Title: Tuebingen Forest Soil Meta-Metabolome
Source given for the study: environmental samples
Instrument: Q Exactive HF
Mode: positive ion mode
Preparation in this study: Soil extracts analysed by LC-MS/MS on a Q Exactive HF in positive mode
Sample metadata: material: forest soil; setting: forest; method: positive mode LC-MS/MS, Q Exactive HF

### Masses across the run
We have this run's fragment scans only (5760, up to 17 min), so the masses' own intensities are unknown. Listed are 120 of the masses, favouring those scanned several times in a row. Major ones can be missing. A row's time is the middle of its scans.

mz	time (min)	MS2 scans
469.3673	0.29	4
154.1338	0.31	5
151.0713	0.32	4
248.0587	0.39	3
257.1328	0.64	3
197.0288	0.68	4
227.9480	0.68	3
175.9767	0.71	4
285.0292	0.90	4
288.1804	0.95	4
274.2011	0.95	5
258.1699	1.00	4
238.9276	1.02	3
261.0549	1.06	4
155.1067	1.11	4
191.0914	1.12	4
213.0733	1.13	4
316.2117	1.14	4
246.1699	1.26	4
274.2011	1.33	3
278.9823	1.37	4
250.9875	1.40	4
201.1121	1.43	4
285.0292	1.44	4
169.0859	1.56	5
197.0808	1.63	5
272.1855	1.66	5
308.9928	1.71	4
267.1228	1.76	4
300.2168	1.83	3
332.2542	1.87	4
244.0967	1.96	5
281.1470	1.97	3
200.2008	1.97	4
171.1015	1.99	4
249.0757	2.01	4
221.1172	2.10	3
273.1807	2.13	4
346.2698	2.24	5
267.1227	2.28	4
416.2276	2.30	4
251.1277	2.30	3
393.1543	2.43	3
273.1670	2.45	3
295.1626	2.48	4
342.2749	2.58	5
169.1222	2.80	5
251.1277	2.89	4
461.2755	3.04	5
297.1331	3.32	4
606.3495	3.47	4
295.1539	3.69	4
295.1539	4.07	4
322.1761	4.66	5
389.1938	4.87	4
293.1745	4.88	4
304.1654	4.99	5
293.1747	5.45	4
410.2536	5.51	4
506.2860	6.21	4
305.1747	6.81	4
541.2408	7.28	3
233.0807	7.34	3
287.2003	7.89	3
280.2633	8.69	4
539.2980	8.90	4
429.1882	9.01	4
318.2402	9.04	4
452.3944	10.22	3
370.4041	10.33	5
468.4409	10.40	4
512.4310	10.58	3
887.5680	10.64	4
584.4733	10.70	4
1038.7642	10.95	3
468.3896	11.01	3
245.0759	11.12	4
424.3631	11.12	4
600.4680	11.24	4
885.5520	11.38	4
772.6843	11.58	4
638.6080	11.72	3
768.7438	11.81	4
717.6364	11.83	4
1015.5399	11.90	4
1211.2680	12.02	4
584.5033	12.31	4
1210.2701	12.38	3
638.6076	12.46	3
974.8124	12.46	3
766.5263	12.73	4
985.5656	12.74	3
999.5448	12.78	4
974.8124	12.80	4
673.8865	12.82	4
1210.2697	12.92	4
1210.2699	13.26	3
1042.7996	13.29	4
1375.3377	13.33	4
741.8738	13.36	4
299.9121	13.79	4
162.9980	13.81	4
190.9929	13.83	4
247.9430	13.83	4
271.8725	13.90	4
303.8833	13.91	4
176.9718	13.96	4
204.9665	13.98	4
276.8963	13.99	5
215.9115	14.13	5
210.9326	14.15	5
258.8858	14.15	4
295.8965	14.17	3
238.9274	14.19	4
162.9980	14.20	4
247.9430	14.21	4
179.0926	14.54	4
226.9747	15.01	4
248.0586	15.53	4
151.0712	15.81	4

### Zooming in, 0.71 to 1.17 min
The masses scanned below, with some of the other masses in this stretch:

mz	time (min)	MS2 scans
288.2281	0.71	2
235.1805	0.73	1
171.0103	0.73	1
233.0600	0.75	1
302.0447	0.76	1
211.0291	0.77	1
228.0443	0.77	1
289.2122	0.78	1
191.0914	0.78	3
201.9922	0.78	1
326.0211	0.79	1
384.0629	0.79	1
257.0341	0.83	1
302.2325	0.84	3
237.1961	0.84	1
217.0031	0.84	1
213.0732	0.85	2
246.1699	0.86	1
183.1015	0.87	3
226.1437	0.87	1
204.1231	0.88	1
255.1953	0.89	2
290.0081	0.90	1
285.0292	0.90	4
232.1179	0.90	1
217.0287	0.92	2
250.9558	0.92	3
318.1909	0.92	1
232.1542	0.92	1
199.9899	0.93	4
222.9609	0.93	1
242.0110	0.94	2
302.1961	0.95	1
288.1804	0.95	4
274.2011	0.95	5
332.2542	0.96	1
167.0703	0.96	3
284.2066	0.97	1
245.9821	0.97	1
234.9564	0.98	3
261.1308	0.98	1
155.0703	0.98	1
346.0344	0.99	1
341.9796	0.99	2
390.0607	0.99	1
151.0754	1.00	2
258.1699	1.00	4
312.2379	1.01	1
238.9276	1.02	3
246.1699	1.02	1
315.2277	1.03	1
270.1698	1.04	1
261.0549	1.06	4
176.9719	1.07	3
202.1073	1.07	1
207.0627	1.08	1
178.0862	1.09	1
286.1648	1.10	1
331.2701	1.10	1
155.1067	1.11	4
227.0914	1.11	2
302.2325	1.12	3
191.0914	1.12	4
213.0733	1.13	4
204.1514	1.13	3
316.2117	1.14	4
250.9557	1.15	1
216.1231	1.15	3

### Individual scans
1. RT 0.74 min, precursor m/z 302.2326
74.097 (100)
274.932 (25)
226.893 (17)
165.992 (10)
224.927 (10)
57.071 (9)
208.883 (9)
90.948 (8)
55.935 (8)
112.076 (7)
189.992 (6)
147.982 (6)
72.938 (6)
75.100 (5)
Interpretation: Composition C16H32NO4+; not identified further.
Annotated peaks:
- m/z 112.076 C6H10NO+ (loss of C10H22O3)
- m/z 74.097 C4H12N+
- m/z 57.071 C4H9+

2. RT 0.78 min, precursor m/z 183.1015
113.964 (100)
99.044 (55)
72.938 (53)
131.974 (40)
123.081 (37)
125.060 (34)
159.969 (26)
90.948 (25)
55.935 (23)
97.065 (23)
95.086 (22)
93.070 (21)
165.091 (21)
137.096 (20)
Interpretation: Likely formula C10H14O3 ([M+H]+, ion C10H15O3+).
Annotated peaks:
- m/z 165.091 C10H13O2+ (loss of H2O)
- m/z 137.096 C9H13O+ (loss of CH2O2)
- m/z 125.060 C7H9O2+ (loss of C3H6O)
- m/z 99.044 C5H7O2+ (loss of C5H8O)
- m/z 97.065 C6H9O+ (loss of C4H6O2)
- m/z 95.086 C7H11+ (loss of C3H4O3)
- m/z 93.070 C7H9+ (loss of C3H6O3)

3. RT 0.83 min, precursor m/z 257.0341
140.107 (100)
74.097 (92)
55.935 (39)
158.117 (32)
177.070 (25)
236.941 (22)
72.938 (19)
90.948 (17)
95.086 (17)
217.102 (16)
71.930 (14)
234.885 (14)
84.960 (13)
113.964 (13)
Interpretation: No confident match or formula.

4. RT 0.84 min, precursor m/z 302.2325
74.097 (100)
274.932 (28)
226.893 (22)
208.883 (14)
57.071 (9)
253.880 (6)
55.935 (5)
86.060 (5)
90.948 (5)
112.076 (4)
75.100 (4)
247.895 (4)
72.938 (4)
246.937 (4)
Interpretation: Composition C16H32NO4+; not identified further.
Annotated peaks:
- m/z 112.076 C6H10NO+ (loss of C10H22O3)
- m/z 86.060 C4H8NO+
- m/z 74.097 C4H12N+
- m/z 57.071 C4H9+

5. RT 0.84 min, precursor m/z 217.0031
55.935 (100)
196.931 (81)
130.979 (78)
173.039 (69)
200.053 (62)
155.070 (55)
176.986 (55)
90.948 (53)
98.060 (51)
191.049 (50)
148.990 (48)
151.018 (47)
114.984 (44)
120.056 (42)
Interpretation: Not annotated.

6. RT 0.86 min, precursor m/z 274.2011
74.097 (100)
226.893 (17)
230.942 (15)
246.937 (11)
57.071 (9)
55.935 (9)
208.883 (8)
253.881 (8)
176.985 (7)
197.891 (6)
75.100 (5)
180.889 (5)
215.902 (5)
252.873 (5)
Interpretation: Composition C14H28NO4+; not identified further.
Annotated peaks:
- m/z 57.071 C4H9+

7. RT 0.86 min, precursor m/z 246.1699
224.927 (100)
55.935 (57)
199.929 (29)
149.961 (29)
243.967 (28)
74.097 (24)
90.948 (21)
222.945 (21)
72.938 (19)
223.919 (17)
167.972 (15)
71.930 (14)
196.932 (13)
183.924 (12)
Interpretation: Composition C12H24NO4+; not identified further. Some main peaks are unassigned, so the spectrum may be mixed.

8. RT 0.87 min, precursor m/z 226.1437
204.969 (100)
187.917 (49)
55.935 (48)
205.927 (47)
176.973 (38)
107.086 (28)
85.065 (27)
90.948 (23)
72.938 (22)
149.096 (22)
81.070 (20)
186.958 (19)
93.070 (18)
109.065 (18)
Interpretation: Composition C12H20NO3+; not identified further. This scan alone may not settle the call. Some main peaks are unassigned, so the spectrum may be mixed.

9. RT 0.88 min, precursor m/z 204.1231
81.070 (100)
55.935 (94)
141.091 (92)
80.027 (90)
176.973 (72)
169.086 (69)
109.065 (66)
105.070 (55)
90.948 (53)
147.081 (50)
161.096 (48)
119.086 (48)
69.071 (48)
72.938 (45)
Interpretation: Ion formula probably C9H18NO4+. Some main peaks are unassigned, so the spectrum may be mixed.

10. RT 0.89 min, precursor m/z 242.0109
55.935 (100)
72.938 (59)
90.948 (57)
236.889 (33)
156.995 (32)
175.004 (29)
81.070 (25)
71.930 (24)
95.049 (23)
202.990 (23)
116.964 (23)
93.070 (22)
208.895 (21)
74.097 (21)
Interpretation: Probably not a sample metabolite as such: iron adduct ion, FeC8H12NO4+. This scan alone may not settle the call.

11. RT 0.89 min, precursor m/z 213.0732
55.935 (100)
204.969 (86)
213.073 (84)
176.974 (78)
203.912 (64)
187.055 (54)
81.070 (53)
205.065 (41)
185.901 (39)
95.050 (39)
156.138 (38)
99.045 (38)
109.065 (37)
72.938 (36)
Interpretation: Ion formula probably C8H14NaO5+. The call may need more than this one scan. Some main peaks are unassigned, so the spectrum may be mixed.

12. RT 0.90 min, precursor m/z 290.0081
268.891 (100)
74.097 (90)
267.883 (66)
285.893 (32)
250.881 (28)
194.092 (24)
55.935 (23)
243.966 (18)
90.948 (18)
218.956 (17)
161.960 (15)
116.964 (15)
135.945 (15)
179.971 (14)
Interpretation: Likely inorganic or metal-containing ion.

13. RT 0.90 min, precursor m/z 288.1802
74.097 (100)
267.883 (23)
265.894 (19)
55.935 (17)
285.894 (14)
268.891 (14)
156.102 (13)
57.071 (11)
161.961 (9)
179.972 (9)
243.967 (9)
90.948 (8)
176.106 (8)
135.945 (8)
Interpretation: Composition C14H26NO5+; not identified further.
Annotated peaks:
- m/z 156.102 C8H14NO2+ (loss of C6H12O3)
- m/z 57.071 C4H9+

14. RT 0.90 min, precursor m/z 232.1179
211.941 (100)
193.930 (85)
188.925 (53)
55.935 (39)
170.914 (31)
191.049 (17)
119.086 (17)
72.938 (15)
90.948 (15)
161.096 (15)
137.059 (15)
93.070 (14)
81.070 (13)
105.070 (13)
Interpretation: Ion formula probably C10H18NO5+. The call may need more than this one scan. Some main peaks are unassigned, so the spectrum may be mixed.

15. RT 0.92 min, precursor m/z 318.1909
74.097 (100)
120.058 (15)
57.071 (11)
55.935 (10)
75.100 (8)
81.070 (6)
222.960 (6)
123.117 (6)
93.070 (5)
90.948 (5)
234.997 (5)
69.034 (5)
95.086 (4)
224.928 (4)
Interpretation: Ion formula probably C15H28NO6+.
Annotated peaks:
- m/z 123.117 C9H15+ (loss of C6H13NO6)
- m/z 120.058 C8H8O+•
- m/z 95.086 C7H11+
- m/z 93.070 C7H9+
- m/z 81.070 C6H9+
- m/z 74.097 C4H12N+
- m/z 69.034 C4H5O+
- m/z 57.071 C4H9+

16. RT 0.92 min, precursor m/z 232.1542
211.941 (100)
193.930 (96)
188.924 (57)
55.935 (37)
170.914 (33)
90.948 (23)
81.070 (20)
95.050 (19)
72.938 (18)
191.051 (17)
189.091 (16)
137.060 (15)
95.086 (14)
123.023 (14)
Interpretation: Ion formula probably C11H22NO4+. Some main peaks are unassigned, so the spectrum may be mixed.

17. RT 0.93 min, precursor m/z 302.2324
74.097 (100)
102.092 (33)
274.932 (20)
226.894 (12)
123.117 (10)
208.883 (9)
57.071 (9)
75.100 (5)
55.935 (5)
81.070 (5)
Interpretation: Composition C16H32NO4+; not identified further.
Annotated peaks:
- m/z 123.117 C9H15+ (loss of C7H17NO4)
- m/z 102.092 C5H12NO+
- m/z 81.070 C6H9+
- m/z 74.097 C4H12N+
- m/z 57.071 C4H9+

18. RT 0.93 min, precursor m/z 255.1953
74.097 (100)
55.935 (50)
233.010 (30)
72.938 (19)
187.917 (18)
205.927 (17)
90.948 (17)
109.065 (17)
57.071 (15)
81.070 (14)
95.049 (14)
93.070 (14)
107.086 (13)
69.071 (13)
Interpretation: Likely formula C15H26O3 ([M+H]+, ion C15H27O3+). Some main peaks are unassigned, so the spectrum may be mixed.

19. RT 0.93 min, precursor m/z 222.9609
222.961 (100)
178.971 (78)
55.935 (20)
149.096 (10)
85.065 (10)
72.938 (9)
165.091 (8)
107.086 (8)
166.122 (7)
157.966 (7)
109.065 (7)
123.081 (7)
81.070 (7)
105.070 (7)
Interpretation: Likely inorganic or metal-containing ion. This scan alone may not settle the call.

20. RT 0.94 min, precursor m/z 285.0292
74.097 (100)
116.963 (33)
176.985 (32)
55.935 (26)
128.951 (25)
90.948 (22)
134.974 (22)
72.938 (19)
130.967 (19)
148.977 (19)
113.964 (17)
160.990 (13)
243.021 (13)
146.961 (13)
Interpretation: Probably not a sample metabolite as such: iron adduct ion, FeC10H15NO5+.

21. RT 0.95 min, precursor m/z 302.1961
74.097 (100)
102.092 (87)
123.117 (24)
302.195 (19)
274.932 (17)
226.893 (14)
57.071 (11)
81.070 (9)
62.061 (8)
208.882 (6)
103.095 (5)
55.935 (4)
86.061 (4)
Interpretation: Ion formula probably C15H28NO5+.
Annotated peaks:
- m/z 302.195 C15H28NO5+ (precursor)
- m/z 123.117 C9H15+ (loss of C6H13NO5)
- m/z 102.092 C5H12NO+
- m/z 86.061 C4H8NO+
- m/z 81.070 C6H9+
- m/z 74.097 C4H12N+
- m/z 62.061 C2H8NO+
- m/z 57.071 C4H9+

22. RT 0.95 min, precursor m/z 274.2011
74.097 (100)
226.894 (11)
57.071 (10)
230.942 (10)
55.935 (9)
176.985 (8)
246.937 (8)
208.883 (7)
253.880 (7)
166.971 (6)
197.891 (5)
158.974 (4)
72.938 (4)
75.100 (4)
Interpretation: Composition C14H28NO4+; not identified further.
Annotated peaks:
- m/z 57.071 C4H9+

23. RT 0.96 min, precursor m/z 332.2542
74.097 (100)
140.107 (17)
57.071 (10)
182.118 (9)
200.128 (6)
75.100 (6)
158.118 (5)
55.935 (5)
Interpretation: Fragments with one fitting formula: 158.118 C8H16NO2+, 140.107 C8H14NO+, 74.097 C4H12N+. Tentative formulas, best first: C16H34N3O4+ 0.42.

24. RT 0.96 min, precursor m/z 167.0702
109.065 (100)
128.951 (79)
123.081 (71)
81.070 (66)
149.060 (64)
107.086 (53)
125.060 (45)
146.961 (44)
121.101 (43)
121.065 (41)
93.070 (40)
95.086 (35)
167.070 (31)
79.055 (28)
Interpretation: Composition C9H11O3+; not identified further.
Annotated peaks:
- m/z 167.070 C9H11O3+ (precursor)
- m/z 149.060 C9H9O2+ (loss of H2O)
- m/z 125.060 C7H9O2+ (loss of C2H2O)
- m/z 121.065 C8H9O+ (loss of CH2O2)
- m/z 109.065 C7H9O+ (loss of C2H2O2)
- m/z 95.086 C7H11+ (loss of C2O3)
- m/z 93.070 C7H9+ (loss of C2H2O3)
- m/z 81.070 C6H9+ (loss of C3H2O3)
- m/z 79.055 C6H7+ (loss of C3H4O3)

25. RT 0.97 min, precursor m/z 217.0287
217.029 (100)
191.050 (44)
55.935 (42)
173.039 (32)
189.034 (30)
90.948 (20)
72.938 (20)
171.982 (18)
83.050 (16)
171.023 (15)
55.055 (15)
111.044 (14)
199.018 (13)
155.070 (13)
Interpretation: Precursor loses H2O to 199.018, CO to 189.034, CO2 to 173.039, CH2O2 to 171.023. Fragments with one fitting formula: 111.044 C6H7O2+, 83.050 C5H7O+.

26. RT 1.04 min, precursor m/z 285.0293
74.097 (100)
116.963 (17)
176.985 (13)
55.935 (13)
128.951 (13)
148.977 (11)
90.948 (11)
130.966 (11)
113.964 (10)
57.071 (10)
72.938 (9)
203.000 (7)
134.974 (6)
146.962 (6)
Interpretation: Probably not a sample metabolite as such: iron adduct ion, FeC10H15NO5+.

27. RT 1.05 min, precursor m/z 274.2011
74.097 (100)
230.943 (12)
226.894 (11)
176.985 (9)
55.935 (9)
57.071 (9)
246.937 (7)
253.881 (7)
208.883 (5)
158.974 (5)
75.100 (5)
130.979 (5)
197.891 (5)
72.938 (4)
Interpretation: Composition C14H28NO4+; not identified further.
Annotated peaks:
- m/z 57.071 C4H9+

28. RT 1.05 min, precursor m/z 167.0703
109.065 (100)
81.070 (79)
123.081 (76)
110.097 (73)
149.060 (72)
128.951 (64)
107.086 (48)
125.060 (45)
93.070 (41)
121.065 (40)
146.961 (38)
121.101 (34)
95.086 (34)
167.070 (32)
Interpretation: Likely formula C9H10O3 ([M+H]+, ion C9H11O3+).
Ranked candidates for C9H10O3 [M+H]+:
- 3-(4-hydroxyphenyl)propionic acid, O=C(O)CCc1ccc(O)cc1: 0.15
- 3-phenyllactic acid, O=C(O)C(O)Cc1ccccc1: 0.05
- 2-(4-hydroxyphenyl)propionic acid, CC(C(=O)O)c1ccc(O)cc1: 0.03
- O=C(O)CC(O)c1ccccc1: 0.03
- other: 0.74
Annotated peaks:
- m/z 167.070 C9H11O3+ (precursor)
- m/z 149.060 C9H9O2+ (loss of H2O)
- m/z 125.060 C7H9O2+ (loss of C2H2O)
- m/z 121.065 C8H9O+ (loss of CH2O2)
- m/z 109.065 C7H9O+ (loss of C2H2O2)
- m/z 95.086 C7H11+ (loss of C2O3)
- m/z 93.070 C7H9+ (loss of C2H2O3)
- m/z 81.070 C6H9+ (loss of C3H2O3)

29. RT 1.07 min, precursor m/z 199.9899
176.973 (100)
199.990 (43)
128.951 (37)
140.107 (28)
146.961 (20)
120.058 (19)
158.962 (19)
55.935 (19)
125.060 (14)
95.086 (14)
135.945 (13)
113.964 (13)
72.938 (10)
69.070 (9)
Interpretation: Likely inorganic or metal-containing ion. This scan alone may not settle the call.

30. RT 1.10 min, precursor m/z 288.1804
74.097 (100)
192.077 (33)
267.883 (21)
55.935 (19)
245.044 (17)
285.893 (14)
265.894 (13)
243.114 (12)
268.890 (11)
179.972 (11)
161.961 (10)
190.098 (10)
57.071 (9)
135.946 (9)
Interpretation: Composition C14H26NO5+; not identified further.

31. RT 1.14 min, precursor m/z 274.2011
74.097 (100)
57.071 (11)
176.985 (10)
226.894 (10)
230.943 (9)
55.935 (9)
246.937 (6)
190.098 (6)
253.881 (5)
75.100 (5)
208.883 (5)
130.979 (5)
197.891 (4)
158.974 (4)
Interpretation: Composition C14H28NO4+; not identified further.
Annotated peaks:
- m/z 57.071 C4H9+

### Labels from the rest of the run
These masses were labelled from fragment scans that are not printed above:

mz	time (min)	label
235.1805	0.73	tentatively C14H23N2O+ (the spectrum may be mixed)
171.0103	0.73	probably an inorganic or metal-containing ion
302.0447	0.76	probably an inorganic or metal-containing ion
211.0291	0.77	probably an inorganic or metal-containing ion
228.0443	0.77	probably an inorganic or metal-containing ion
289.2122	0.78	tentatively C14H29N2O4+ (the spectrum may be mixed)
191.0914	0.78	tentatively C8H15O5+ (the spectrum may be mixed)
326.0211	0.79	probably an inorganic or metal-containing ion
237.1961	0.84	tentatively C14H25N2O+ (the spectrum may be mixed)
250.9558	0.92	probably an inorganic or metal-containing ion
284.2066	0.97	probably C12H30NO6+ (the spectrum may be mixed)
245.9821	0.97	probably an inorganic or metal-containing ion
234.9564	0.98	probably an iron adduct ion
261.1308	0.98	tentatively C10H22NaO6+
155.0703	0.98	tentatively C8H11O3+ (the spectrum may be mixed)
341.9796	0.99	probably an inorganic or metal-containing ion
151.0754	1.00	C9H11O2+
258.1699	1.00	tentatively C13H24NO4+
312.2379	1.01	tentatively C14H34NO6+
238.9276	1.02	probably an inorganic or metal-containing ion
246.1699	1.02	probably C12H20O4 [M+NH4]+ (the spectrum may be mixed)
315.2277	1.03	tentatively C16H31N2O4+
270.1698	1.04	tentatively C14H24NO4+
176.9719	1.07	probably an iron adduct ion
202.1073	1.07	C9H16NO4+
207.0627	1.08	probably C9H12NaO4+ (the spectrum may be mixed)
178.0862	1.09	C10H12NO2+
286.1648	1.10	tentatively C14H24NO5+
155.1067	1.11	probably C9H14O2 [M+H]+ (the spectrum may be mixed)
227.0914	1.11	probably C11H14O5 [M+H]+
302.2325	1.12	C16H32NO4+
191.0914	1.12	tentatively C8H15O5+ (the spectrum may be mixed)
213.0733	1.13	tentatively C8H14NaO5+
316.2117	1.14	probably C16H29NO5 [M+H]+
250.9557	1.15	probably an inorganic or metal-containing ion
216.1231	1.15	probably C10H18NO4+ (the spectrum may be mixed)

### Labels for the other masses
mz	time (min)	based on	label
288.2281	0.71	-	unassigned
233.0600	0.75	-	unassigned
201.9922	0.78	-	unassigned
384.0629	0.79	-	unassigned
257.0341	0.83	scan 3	unassigned
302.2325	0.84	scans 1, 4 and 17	C16H32NO4+
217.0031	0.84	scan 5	unassigned
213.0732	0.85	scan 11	tentatively C8H14NaO5+ (the spectrum may be mixed)
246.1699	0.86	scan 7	probably C12H24NO4+ (the spectrum may be mixed)
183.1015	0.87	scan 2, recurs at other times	probably C10H14O3 [M+H]+ (perhaps background, or a peak's tail)
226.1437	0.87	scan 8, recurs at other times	probably C12H20NO3+ (the spectrum may be mixed) (perhaps background, or a peak's tail)
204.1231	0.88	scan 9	tentatively C9H18NO4+ (the spectrum may be mixed)
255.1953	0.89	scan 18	probably C15H26O3 [M+H]+ (the spectrum may be mixed)
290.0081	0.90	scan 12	probably an inorganic or metal-containing ion
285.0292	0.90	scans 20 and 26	probably an iron adduct ion
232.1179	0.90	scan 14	tentatively C10H18NO5+ (the spectrum may be mixed)
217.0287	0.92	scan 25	unassigned
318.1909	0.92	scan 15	tentatively C15H28NO6+
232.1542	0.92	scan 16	tentatively C11H22NO4+ (the spectrum may be mixed)
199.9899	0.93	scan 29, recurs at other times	probably an inorganic or metal-containing ion (perhaps background, or a peak's tail)
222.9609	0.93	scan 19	probably an inorganic or metal-containing ion
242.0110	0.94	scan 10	probably an iron adduct ion
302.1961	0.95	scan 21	tentatively C15H28NO5+
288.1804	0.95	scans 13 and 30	C14H26NO5+
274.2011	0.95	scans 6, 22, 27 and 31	C14H28NO4+
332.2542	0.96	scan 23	unassigned
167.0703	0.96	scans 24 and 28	probably C9H10O3 [M+H]+
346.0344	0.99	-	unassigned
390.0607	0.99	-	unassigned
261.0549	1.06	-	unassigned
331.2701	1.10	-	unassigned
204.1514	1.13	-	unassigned